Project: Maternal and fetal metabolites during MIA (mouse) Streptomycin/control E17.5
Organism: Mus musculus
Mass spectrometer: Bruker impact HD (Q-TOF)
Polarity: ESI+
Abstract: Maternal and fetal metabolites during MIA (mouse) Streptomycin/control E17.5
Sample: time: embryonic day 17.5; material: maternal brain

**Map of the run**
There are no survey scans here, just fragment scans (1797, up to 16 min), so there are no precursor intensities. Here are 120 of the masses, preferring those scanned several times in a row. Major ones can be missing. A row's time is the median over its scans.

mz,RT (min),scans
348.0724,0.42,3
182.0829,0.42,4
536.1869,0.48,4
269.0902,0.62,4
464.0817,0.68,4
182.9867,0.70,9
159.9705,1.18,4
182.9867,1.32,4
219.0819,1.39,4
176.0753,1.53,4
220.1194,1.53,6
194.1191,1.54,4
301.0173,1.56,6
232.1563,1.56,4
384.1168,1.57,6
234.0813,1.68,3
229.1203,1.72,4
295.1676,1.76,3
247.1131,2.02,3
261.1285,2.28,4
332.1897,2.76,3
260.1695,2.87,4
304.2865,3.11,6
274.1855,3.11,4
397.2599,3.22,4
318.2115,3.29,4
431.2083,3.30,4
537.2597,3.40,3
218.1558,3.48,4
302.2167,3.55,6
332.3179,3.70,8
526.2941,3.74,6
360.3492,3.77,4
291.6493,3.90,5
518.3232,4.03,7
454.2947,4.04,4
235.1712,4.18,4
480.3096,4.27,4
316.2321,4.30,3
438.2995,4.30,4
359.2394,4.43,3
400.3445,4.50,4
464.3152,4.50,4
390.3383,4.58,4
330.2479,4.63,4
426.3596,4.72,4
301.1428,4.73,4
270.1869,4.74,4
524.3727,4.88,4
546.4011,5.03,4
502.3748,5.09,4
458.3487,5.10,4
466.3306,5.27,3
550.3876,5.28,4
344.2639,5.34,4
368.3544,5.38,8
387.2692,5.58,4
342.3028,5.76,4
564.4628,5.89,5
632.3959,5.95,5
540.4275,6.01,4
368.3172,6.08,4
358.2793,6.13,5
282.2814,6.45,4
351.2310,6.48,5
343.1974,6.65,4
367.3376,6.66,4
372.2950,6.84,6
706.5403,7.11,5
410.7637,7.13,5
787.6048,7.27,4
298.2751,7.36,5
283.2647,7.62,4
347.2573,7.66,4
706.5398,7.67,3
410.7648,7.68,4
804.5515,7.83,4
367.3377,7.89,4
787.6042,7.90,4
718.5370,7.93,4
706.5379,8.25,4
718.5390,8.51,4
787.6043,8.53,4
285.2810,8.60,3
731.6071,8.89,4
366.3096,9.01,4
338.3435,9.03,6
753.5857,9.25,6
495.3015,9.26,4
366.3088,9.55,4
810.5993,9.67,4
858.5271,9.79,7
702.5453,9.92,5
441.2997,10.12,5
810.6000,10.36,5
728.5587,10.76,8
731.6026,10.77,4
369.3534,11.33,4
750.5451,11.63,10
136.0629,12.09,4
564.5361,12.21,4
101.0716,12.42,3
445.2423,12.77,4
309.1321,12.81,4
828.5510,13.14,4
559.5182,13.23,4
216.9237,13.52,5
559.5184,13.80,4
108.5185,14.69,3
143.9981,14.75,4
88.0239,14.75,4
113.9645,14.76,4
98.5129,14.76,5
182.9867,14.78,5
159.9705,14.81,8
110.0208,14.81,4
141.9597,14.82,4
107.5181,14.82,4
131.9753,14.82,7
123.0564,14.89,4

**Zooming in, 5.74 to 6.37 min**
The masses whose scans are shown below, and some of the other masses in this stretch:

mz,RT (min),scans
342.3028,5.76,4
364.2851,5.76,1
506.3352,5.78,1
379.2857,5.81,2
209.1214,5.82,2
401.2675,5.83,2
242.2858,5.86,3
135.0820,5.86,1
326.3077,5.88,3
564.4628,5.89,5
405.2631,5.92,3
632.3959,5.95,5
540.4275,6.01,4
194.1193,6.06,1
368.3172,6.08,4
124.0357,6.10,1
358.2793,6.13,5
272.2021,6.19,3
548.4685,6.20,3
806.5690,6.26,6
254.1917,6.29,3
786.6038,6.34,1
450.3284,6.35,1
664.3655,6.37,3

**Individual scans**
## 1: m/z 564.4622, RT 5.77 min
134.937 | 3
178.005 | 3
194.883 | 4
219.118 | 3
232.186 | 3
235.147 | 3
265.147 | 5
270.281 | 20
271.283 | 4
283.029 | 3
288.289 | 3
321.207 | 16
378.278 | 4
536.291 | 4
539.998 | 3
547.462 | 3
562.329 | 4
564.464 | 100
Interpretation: Ranked ion formulas (unconfirmed): C34H62NO5+, score 0.29.

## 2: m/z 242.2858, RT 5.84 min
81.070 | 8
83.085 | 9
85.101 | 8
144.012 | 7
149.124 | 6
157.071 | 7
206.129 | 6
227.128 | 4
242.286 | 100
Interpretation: Ion formula C16H36N+; adduct and structure open.

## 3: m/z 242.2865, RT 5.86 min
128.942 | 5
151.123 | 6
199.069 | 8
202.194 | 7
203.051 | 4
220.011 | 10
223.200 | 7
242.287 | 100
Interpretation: Ion formula C16H36N+; adduct and structure open. A better scan would help confirm this.

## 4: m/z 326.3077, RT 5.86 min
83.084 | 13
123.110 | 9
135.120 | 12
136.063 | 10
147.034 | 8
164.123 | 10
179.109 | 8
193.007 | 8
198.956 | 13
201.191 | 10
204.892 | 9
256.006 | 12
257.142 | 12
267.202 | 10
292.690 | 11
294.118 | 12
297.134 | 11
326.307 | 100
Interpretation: Best ion formula, uncertain: C20H40NO2+. Much of the strong signal is not assigned to this ion.

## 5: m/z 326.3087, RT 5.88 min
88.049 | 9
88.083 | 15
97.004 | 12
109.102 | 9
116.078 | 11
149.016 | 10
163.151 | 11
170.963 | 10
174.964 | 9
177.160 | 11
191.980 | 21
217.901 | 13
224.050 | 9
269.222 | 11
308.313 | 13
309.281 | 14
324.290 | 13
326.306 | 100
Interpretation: Best ion formula, uncertain: C20H40NO2+. A better scan would help confirm this.

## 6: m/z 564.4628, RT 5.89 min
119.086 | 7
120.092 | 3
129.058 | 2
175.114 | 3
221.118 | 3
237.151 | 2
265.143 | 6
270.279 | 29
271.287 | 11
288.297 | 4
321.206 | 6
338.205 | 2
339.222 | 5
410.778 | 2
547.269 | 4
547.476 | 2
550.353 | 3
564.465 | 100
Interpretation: Fragments with one fitting formula: 119.086 C9H11+.

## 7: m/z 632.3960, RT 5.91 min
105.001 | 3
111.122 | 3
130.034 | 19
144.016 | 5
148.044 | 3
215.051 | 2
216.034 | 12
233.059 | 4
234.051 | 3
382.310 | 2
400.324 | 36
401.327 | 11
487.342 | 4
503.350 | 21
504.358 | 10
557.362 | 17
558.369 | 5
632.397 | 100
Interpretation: Likely formula C31H57N3O8S ([M+H]+, ion C31H58N3O8S+). Class: Carboxylic acids and derivatives.
Peak assignments: 105.001 C3H5O2S+; 130.034 C5H8NOS+; 148.044 C5H10NO2S+; 216.034 C8H10NO4S+; 233.059 C8H13N2O4S+; 503.350 C29H47N2O5+; 504.358 C26H50NO8+; 557.362 C29H53N2O6S+; 632.397 C31H58N3O8S+ (precursor)
Candidates for C31H57N3O8S [M+H]+, with the chance of each: 22% CCCCCCCCCCCCCCCCCCOC(=O)CCSCC(NC(=O)CCC(N)C(=O)O)C(=O)NCC(=O)O (in silico); 78% other

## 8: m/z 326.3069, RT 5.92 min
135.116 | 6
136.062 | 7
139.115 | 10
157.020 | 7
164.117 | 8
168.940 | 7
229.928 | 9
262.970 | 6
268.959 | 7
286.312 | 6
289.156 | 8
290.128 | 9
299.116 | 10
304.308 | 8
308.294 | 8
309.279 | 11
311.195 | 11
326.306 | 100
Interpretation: Ion formula C20H40NO2+; adduct and structure open.

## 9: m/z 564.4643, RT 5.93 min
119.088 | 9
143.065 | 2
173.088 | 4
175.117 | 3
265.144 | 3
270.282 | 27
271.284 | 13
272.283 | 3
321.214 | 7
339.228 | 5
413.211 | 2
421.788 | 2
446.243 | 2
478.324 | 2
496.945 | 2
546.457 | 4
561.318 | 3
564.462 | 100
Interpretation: Best ion formula, uncertain: C34H62NO5+.

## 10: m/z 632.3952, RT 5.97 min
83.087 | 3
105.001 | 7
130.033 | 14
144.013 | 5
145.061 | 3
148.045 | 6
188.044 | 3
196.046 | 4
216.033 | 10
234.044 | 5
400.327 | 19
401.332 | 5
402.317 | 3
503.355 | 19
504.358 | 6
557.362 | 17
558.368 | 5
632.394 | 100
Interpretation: Likely formula C31H57N3O8S ([M+H]+, ion C31H58N3O8S+).
Peak assignments: 83.087 C6H11+; 105.001 C3H5O2S+; 130.033 C5H8NOS+; 144.013 C5H6NO2S+; 145.061 C5H9N2O3+; 188.044 C6H8N2O5+•; 196.046 C5H10NO7+; 216.033 C8H10NO4S+; 234.044 C8H12NO5S+; 400.327 C23H46NO2S+; 503.355 C26H51N2O5S+; 557.362 C29H53N2O6S+; 632.394 C31H58N3O8S+ (precursor)
Candidates for C31H57N3O8S [M+H]+, with the chance of each: 22% CCCCCCCCCCCCCCCCCCOC(=O)CCSCC(NC(=O)CCC(N)C(=O)O)C(=O)NCC(=O)O (in silico); 78% other

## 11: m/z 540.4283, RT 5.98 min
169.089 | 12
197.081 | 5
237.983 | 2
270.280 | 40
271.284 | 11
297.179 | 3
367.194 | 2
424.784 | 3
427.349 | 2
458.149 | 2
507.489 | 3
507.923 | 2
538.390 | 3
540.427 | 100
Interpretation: Best ion formula, uncertain: C31H58NO6+.
Peak assignments: 169.089 C12H11N+•; 197.081 C10H13O4+; 270.280 C17H36NO+; 540.427 C31H58NO6+ (precursor)

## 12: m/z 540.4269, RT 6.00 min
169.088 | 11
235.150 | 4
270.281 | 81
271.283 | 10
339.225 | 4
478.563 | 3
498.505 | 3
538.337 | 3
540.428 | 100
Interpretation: Best ion formula, uncertain: C31H58NO6+.
Peak assignments: 169.088 C9H13O3+; 235.150 C18H19+; 270.281 C17H36NO+; 540.428 C31H58NO6+ (precursor)

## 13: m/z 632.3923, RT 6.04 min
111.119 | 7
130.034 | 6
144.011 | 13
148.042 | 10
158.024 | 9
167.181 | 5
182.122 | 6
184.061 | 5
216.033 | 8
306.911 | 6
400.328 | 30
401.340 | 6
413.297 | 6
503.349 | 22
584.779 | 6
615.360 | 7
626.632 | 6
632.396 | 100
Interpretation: Likely formula C31H57N3O8S ([M+H]+, ion C31H58N3O8S+). A better scan would help confirm this.
Peak assignments: 144.011 C5H6NO2S+; 167.181 C12H23+; 184.061 C8H10NO4+; 216.033 C8H10NO4S+; 400.328 C23H46NO2S+; 401.340 C22H45N2O4+; 503.349 C29H47N2O5+; 632.396 C31H58N3O8S+ (precursor)
Candidates for C31H57N3O8S [M+H]+, with the chance of each: 16% CCCCCCCCCCCCCCCCCCOC(=O)CCSCC(NC(=O)CCC(N)C(=O)O)C(=O)NCC(=O)O (in silico); 84% other

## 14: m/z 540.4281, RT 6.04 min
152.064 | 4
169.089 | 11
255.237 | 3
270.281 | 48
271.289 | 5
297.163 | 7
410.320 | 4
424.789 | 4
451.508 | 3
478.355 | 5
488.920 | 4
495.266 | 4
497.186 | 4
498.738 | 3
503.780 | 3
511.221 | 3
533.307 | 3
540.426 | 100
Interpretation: Ranked ion formulas (unconfirmed): C31H58NO6+, score 0.35.

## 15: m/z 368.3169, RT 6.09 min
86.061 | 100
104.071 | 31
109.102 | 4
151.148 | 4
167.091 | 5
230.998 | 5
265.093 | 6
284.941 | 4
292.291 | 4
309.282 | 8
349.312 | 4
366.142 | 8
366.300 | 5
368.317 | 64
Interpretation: Likely formula C22H41NO3 ([M+H]+, ion C22H42NO3+).
Peak assignments: 86.061 C4H8NO+; 104.071 C4H10NO2+; 109.102 C8H13+; 151.148 C11H19+; 309.282 C20H37O2+; 368.317 C22H42NO3+ (precursor)

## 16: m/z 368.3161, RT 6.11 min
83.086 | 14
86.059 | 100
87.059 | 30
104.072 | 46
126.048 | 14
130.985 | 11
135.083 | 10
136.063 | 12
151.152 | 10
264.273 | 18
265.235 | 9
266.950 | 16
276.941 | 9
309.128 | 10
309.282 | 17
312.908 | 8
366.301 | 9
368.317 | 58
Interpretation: Ion formula C22H42NO3+; adduct and structure open.

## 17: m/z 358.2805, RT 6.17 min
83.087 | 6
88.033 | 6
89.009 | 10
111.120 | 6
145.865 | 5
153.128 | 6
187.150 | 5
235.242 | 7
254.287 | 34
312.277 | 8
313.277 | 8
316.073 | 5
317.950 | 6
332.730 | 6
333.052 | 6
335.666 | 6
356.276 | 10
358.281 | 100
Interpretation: Precursor loses CH2O2 to 312.277. Fragments with one fitting formula: 83.087 C6H11+. Ranked ion formulas (unconfirmed): C20H40NO2S+, score 0.15.

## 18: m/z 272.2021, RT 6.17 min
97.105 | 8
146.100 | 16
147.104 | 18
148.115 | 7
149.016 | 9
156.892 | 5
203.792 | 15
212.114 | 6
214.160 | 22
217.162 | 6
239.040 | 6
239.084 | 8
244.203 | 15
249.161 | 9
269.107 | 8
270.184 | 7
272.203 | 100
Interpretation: Best ion formula, uncertain: C18H26NO+. A better scan would help confirm this.

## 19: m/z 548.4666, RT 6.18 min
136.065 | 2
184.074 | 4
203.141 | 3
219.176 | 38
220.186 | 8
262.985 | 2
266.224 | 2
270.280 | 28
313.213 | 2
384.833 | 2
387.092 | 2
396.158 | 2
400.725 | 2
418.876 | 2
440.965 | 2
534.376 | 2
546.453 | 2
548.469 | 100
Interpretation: Ranked ion formulas (unconfirmed): C34H62NO4+, score 0.10.

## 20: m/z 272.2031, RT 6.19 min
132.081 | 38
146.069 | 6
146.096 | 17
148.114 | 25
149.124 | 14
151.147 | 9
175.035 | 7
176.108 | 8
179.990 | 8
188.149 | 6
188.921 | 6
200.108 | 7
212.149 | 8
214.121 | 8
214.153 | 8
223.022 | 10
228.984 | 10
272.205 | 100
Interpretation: Ranked ion formulas (unconfirmed): C18H26NO+, score 0.78. If right, neutral C18H25NO, [M+H]+. Assuming C18H26NO+: fragments: 200.108 C13H14NO+, 176.108 C11H14NO+, 148.114 C10H14N+, 146.096 C10H12N+, 132.081 C9H10N+.

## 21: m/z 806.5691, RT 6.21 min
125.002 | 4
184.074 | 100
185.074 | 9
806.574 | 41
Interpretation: Tentatively the lipid PC 38:6 (C46H80NO8P, [M+H]+). A better scan would help confirm this.
Peak assignments: 125.002 C2H6O4P+; 184.074 C5H15NO4P+; 806.574 C46H81NO8P+ (precursor)

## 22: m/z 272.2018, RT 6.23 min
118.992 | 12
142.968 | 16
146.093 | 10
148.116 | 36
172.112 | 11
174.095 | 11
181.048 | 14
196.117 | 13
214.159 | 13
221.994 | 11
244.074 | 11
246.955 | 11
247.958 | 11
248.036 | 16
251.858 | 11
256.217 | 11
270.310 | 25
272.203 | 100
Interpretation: Best ion formula, uncertain: C18H26NO+. Much of the strong signal is not assigned to this ion.

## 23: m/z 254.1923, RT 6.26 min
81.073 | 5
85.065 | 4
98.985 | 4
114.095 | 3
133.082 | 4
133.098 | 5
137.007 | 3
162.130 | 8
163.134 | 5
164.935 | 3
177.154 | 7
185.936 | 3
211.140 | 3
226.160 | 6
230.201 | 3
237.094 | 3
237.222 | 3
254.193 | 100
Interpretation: Unknown.

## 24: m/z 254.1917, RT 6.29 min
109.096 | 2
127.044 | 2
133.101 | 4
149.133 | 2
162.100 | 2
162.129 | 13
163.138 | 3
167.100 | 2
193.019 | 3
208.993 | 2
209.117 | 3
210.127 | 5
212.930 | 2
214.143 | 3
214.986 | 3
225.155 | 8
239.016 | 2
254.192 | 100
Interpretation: Fragments with one fitting formula: 162.129 C11H16N+, 149.133 C11H17+.

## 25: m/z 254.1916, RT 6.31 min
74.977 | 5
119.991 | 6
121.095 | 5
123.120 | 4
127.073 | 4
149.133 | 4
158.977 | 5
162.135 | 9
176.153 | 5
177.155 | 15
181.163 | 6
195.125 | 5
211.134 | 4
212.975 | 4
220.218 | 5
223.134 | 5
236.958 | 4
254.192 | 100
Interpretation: Fragments with one fitting formula: 149.133 C11H17+.

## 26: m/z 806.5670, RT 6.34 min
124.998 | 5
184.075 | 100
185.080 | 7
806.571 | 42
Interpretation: Likely formula C46H80NO8P ([M+H]+, ion C46H81NO8P+). A better scan would help confirm this.
Peak assignments: 184.075 C5H15NO4P+; 806.571 C46H81NO8P+ (precursor)

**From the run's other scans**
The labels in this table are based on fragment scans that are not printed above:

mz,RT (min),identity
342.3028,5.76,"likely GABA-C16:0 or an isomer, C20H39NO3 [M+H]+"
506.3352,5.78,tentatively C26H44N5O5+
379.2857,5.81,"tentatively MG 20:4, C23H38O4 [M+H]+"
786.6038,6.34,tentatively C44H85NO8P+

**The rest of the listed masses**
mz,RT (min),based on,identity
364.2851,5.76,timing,probably [M+Na]+ of the molecule that gives 342.3028 (likely GABA-C16:0 or an isomer)
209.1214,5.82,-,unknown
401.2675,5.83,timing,probably [M+Na]+ of the molecule that gives 379.2857 (tentatively MG 20:4)
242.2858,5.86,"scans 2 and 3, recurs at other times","probably C16H36N+ (perhaps background, or a peak's tail)"
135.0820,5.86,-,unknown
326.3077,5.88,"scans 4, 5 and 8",tentatively C20H40NO2+ (the spectrum may be mixed)
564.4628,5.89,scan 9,tentatively C34H62NO5+
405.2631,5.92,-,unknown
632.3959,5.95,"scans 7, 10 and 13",probably C31H57N3O8S [M+H]+
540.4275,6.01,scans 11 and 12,tentatively C31H58NO6+
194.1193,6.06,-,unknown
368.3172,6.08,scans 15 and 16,probably C22H41NO3 [M+H]+
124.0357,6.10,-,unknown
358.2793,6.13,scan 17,unknown
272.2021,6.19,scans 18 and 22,tentatively C18H26NO+
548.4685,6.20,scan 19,unknown
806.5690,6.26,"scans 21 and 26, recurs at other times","tentatively PC 38:6, C46H80NO8P [M+H]+ (perhaps background, or a peak's tail)"
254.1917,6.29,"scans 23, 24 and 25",unknown
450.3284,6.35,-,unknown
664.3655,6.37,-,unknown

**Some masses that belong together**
- At 5.76 min, 2 masses probably come from one molecule, likely GABA-C16:0 or an isomer (C20H39NO3): 342.3028 [M+H]+ and 364.2851 [M+Na]+.
- At 5.81 min, 2 masses probably come from one molecule, tentatively MG 20:4 (C23H38O4): 379.2857 [M+H]+ and 401.2675 [M+Na]+.